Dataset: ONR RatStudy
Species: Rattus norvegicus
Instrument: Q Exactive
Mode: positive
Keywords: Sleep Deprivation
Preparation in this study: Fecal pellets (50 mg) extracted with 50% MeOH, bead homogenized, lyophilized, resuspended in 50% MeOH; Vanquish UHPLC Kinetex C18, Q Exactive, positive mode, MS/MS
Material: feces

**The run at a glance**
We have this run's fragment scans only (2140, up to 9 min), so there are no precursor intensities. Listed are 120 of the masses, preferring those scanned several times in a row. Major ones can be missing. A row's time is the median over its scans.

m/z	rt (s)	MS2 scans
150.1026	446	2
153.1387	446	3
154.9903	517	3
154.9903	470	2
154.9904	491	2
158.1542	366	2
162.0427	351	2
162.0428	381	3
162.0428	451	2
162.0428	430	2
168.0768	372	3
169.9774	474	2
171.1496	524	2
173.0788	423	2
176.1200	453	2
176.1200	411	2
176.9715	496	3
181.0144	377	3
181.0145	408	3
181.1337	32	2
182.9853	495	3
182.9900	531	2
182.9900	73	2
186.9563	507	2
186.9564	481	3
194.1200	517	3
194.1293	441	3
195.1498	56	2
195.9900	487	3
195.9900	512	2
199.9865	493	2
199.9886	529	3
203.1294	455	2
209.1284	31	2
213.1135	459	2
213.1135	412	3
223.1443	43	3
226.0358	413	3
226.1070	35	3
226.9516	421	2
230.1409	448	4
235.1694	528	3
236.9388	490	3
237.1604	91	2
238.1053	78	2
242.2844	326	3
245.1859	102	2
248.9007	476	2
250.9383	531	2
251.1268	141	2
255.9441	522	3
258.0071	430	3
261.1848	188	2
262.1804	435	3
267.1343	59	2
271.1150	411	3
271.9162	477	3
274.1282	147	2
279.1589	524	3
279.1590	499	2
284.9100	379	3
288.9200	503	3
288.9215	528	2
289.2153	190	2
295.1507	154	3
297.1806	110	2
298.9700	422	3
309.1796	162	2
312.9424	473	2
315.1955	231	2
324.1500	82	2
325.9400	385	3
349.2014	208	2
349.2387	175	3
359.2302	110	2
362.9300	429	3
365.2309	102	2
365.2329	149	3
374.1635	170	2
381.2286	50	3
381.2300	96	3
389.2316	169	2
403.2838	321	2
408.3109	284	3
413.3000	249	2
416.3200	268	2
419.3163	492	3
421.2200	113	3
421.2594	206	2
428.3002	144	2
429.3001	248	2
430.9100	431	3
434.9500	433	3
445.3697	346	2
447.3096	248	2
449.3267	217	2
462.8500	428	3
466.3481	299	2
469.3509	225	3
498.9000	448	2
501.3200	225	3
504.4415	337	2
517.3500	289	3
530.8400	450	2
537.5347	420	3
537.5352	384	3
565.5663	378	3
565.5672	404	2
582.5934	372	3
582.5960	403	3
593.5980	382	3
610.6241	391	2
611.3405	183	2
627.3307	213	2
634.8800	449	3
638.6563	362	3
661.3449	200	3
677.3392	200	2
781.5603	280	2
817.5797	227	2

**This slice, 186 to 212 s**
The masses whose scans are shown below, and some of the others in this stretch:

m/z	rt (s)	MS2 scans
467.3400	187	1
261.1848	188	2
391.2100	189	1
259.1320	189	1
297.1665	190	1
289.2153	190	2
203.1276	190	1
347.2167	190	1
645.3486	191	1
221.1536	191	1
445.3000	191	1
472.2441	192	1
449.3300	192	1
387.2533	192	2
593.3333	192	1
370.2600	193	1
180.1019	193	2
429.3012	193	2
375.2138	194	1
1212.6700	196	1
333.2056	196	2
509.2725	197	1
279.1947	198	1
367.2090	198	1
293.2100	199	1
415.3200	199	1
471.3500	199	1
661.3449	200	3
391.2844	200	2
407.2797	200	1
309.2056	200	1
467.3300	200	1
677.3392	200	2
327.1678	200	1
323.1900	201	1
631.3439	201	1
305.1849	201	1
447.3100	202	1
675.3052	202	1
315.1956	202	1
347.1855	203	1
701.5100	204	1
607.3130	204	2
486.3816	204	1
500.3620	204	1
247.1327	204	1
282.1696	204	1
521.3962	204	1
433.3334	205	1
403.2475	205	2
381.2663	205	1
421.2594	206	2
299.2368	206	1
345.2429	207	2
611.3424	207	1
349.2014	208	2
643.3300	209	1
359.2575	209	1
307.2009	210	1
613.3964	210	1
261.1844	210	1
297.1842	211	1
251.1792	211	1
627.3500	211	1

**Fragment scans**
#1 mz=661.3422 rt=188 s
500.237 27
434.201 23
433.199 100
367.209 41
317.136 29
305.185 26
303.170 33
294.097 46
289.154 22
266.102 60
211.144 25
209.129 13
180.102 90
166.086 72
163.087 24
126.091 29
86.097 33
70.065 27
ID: Tentative composition C33H49N4O10+.

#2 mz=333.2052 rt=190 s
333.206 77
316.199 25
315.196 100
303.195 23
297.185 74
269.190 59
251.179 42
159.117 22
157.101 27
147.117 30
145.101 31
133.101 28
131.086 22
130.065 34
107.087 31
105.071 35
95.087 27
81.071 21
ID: Likely formula C20H28O4 ([M+H]+, ion C20H29O4+).

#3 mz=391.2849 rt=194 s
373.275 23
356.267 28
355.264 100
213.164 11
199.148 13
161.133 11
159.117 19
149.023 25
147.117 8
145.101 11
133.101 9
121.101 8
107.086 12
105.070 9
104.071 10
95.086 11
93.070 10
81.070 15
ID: Assigned ions: 373.275 C24H37O3+, 355.264 C24H35O2+, 149.023 C8H5O3+. The ion is C24H39O4+. Likely class: Steroids and steroid derivatives.

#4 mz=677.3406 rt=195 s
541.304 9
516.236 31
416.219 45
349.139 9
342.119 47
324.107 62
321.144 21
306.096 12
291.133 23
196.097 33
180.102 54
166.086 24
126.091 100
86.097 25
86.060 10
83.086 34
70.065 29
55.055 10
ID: Small ions: 86.097 C5H12N+, 86.060 C4H8NO+, 83.086 C6H11+, 70.065 C4H8N+, 55.055 C4H7+. Possible markers: 86.097 (leucine or isoleucine immonium), 70.065 (proline immonium).

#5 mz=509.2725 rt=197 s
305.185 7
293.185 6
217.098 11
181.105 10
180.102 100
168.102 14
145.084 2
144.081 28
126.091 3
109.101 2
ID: Tentative composition C25H42NaO9+. This spectrum alone may not be enough to confirm it. Some main peaks are unassigned, so the spectrum may be mixed.

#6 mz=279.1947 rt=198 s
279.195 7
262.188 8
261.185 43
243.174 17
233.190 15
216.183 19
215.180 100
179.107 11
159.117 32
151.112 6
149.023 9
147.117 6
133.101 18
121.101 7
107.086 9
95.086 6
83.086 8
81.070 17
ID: Likely formula C17H26O3 ([M+H]+, ion C17H27O3+).

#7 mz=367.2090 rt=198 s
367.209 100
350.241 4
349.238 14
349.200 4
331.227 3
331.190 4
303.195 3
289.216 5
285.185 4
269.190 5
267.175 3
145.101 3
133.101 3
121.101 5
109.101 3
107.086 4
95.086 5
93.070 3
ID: Losses from the precursor: H2O to 349.200, 2 H2O to 331.190, CH2O2 + H2O to 303.195. Fragment formulas: 331.190 C20H27O4+, 289.216 C19H29O2+, 285.185 C19H25O2+, 269.190 C19H25O+, 121.101 C9H13+, 95.086 C7H11+. Likely formula C20H30O6 ([M+H]+, ion C20H31O6+).

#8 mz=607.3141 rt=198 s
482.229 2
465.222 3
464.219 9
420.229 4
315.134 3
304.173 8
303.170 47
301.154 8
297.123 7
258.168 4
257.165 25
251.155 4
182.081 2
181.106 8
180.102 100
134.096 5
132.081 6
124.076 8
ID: Fragment formulas: 464.219 C26H30N3O5+, 303.170 C17H23N2O3+, 301.154 C17H21N2O3+, 257.165 C16H21N2O+, 180.102 C10H14NO2+, 124.076 C7H10NO+. Likely formula C33H42N4O7 ([M+H]+, ion C33H43N4O7+). Likely class: Tetrapyrroles and derivatives.

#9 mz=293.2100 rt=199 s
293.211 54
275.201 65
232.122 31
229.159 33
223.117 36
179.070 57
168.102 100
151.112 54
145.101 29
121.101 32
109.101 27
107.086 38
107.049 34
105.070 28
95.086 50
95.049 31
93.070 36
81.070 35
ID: Losses from the precursor: H2O to 275.201. Assigned product ions: 275.201 C18H27O2+, 179.070 C10H11O3+, 151.112 C10H15O+, 107.086 C8H11+, 95.086 C7H11+, 93.070 C7H9+. The ion is C18H29O3+.

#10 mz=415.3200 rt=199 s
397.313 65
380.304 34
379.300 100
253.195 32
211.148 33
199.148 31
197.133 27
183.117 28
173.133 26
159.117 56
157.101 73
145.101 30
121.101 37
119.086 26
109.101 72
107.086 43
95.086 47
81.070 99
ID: Peaks explained: 397.313 C27H41O2+, 379.300 C27H39O+, 157.101 C12H13+, 109.101 C8H13+. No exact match. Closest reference: 5beta-Bufol, CC(CCCC(C)(O)CO)C1CCC2C3C(O)CC4CC(O)CCC4(C)C3CC(O)C12C ([M+H-2H2O]+ 417.3363), shifted by -2.0157 (-H2). That gives C27H43O3+. Treat the relationship as a lead only.

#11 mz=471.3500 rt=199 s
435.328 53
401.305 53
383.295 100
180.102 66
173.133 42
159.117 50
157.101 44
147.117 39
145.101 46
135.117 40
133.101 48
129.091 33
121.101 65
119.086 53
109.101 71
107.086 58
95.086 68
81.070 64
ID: Losses from the precursor: 2 H2O to 435.328. Tentative composition C30H47O4+. This ion alone may not settle the call.

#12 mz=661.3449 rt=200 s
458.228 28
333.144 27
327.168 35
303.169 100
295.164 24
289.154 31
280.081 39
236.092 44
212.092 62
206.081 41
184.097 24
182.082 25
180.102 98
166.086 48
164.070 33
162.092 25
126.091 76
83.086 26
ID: Assigned ions: 303.169 C17H23N2O3+, 212.092 C10H14NO4+, 180.102 C10H14NO2+, 126.091 C7H12NO+. Tentative composition C33H49N4O10+.

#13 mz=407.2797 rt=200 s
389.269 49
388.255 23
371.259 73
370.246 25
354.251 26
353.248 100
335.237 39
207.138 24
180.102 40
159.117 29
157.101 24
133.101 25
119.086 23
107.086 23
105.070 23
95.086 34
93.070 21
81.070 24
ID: Likely formula C24H38O5 ([M+H]+, ion C24H39O5+). Likely class: Steroids and steroid derivatives.

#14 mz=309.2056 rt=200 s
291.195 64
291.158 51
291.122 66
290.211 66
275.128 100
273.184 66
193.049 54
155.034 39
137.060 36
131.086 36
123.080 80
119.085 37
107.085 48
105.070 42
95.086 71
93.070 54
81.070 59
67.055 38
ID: Losses from the precursor: H2O to 291.195, 2 H2O to 273.184. Tentative composition C18H29O4+.

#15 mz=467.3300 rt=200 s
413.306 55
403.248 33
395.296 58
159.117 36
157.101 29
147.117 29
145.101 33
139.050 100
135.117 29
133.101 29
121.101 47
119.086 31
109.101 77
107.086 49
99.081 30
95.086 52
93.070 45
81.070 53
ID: Small ions: 121.101 C9H13+, 109.101 C8H13+, 107.086 C8H11+, 95.086 C7H11+, 81.070 C6H9+. Tentative formulas, best first: C26H47N2O3S+ 0.53. If right, neutral C26H46N2O3S, [M+H]+.

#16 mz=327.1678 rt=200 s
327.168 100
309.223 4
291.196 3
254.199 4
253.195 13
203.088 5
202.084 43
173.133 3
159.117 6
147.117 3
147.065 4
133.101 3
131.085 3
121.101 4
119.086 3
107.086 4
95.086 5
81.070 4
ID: Small ions: 159.117 C12H15+, 121.101 C9H13+, 107.086 C8H11+, 95.086 C7H11+, 81.070 C6H9+.

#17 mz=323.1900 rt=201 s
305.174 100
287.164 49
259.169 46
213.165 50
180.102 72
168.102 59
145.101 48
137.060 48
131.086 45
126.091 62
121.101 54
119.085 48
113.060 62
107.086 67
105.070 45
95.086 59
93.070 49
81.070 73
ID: Small ions: 121.101 C9H13+, 107.086 C8H11+, 95.086 C7H11+, 93.070 C7H9+, 81.070 C6H9+.

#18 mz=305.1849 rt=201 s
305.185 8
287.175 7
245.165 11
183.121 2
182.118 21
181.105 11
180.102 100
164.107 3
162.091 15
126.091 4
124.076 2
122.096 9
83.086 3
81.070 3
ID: Losses from the precursor: C2H4O2 to 245.165. Small ions: 122.096 C8H12N+. Tentative formulas, best first: C17H25N2O3+ 0.83. If right, neutral C17H24N2O3, [M+H]+.

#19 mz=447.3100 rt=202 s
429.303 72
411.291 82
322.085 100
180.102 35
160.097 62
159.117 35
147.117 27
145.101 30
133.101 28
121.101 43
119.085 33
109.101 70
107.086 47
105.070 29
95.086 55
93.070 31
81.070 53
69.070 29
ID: Losses from the precursor: 2 H2O to 411.291. The ion is C27H43O5+. Likely class: Steroids and steroid derivatives.

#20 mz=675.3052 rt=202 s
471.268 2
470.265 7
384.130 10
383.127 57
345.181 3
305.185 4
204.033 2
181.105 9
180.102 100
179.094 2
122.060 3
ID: Tentative composition C34H44N4NaO9+. This ion alone may not settle the call.

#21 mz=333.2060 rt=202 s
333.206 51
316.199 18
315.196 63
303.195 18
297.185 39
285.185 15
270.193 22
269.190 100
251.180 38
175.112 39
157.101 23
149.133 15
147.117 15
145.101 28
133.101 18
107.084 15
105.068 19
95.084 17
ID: Fragments: 315.196 C20H27O3+, 269.190 C19H25O+. The ion is C20H29O4+.

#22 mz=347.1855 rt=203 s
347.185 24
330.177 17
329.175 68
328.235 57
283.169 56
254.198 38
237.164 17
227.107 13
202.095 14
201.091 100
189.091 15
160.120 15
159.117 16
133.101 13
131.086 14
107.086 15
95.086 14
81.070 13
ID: Losses from the precursor: H2O to 329.175, CH2O2 + H2O to 283.169. Peaks explained: 329.175 C20H25O4+, 283.169 C19H23O2+, 201.091 C13H13O2+. Likely formula C20H26O5 ([M+H]+, ion C20H27O5+).
Structure candidates for C20H26O5 [M+H]+, most likely first: CC1CC2OC(=O)C3(C)CCCC(C)(C23)C12CC(=O)C1(C=COC1)O2 (0.15); not listed (0.85)

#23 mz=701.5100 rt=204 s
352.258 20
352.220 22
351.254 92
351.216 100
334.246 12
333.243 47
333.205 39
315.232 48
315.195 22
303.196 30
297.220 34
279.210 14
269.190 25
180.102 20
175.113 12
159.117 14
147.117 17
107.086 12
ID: Small ions: 159.117 C12H15+, 147.117 C11H15+, 107.086 C8H11+.

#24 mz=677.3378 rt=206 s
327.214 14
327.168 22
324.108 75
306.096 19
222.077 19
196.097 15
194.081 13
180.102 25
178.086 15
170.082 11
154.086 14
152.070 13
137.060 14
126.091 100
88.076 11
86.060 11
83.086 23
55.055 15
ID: Small ions: 170.082 C8H12NO3+, 88.076 C4H10NO+, 86.060 C4H8NO+, 83.086 C6H11+, 55.055 C4H7+.

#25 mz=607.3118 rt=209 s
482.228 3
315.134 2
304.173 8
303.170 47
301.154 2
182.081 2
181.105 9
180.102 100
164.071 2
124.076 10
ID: Peaks explained: 303.170 C17H23N2O3+, 180.102 C10H14NO2+, 124.076 C7H10NO+. Tentative composition C33H43N4O7+.

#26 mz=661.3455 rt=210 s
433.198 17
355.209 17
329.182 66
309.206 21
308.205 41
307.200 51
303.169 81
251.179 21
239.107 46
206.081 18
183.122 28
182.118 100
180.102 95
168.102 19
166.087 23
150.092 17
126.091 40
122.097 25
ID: Tentative composition C33H49N4O10+. This scan alone may not settle the call.

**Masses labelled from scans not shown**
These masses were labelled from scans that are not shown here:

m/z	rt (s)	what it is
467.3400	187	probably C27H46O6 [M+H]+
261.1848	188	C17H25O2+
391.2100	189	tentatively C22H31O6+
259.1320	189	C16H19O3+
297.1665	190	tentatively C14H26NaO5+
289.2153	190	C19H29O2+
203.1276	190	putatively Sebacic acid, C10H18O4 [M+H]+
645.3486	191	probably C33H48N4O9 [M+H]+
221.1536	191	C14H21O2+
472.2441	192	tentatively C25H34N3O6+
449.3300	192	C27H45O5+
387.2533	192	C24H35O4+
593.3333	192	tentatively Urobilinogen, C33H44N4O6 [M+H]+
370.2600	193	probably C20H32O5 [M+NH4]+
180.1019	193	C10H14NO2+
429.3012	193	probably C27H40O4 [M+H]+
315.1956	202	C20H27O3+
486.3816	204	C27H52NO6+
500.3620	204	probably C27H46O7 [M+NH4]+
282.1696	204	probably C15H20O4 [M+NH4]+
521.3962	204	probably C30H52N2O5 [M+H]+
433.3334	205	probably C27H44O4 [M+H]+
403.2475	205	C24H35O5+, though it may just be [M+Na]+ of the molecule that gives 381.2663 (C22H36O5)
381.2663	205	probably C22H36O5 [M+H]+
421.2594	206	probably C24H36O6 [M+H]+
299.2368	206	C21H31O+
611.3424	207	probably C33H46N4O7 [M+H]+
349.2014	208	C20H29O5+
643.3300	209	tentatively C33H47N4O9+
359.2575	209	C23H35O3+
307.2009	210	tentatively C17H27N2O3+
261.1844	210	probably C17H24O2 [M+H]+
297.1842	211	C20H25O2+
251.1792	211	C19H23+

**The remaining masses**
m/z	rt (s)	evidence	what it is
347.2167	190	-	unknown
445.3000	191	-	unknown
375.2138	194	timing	probably [M+Na]+ of the molecule that gives 370.2600 (C20H32O5)
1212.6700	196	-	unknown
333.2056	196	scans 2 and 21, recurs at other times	probably C20H28O4 [M+H]+ (perhaps background, or a peak's tail)
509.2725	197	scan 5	tentatively C25H42NaO9+ (the spectrum may be mixed)
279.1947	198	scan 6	probably C17H26O3 [M+H]+
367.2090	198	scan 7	probably C20H30O6 [M+H]+
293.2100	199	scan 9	C18H29O3+
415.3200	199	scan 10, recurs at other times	C27H43O3+ (perhaps background, or a peak's tail)
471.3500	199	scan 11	tentatively C30H47O4+
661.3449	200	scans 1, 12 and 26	tentatively C33H49N4O10+
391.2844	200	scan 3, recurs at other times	C24H39O4+ (perhaps background, or a peak's tail)
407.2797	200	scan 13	probably C24H38O5 [M+H]+
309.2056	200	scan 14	tentatively C18H29O4+
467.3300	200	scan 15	unknown
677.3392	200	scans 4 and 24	unknown
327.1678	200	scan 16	unknown
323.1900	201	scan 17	unknown
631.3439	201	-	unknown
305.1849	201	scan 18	unknown
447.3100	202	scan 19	C27H43O5+
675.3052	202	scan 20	tentatively C34H44N4NaO9+
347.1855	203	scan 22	probably C20H26O5 [M+H]+
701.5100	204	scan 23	unknown
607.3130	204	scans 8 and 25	probably C33H42N4O7 [M+H]+
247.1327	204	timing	probably [M+H-H2O]+ of the molecule that gives 282.1696 (C15H20O4)
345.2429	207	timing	probably [M+H-2H2O]+ of the molecule that gives 381.2663 (C22H36O5)
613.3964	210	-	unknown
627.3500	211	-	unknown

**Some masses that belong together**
- At 193 s, 2 masses probably come from one molecule, C20H32O5: 370.2600 [M+NH4]+ and 375.2138 [M+Na]+.
- At 204 s, 2 masses probably come from one molecule, C15H20O4: 282.1696 [M+NH4]+ and 247.1327 [M+H-H2O]+.
- At 205 s, 2 masses probably come from one molecule, C22H36O5: 381.2663 [M+H]+ and 345.2429 [M+H-2H2O]+.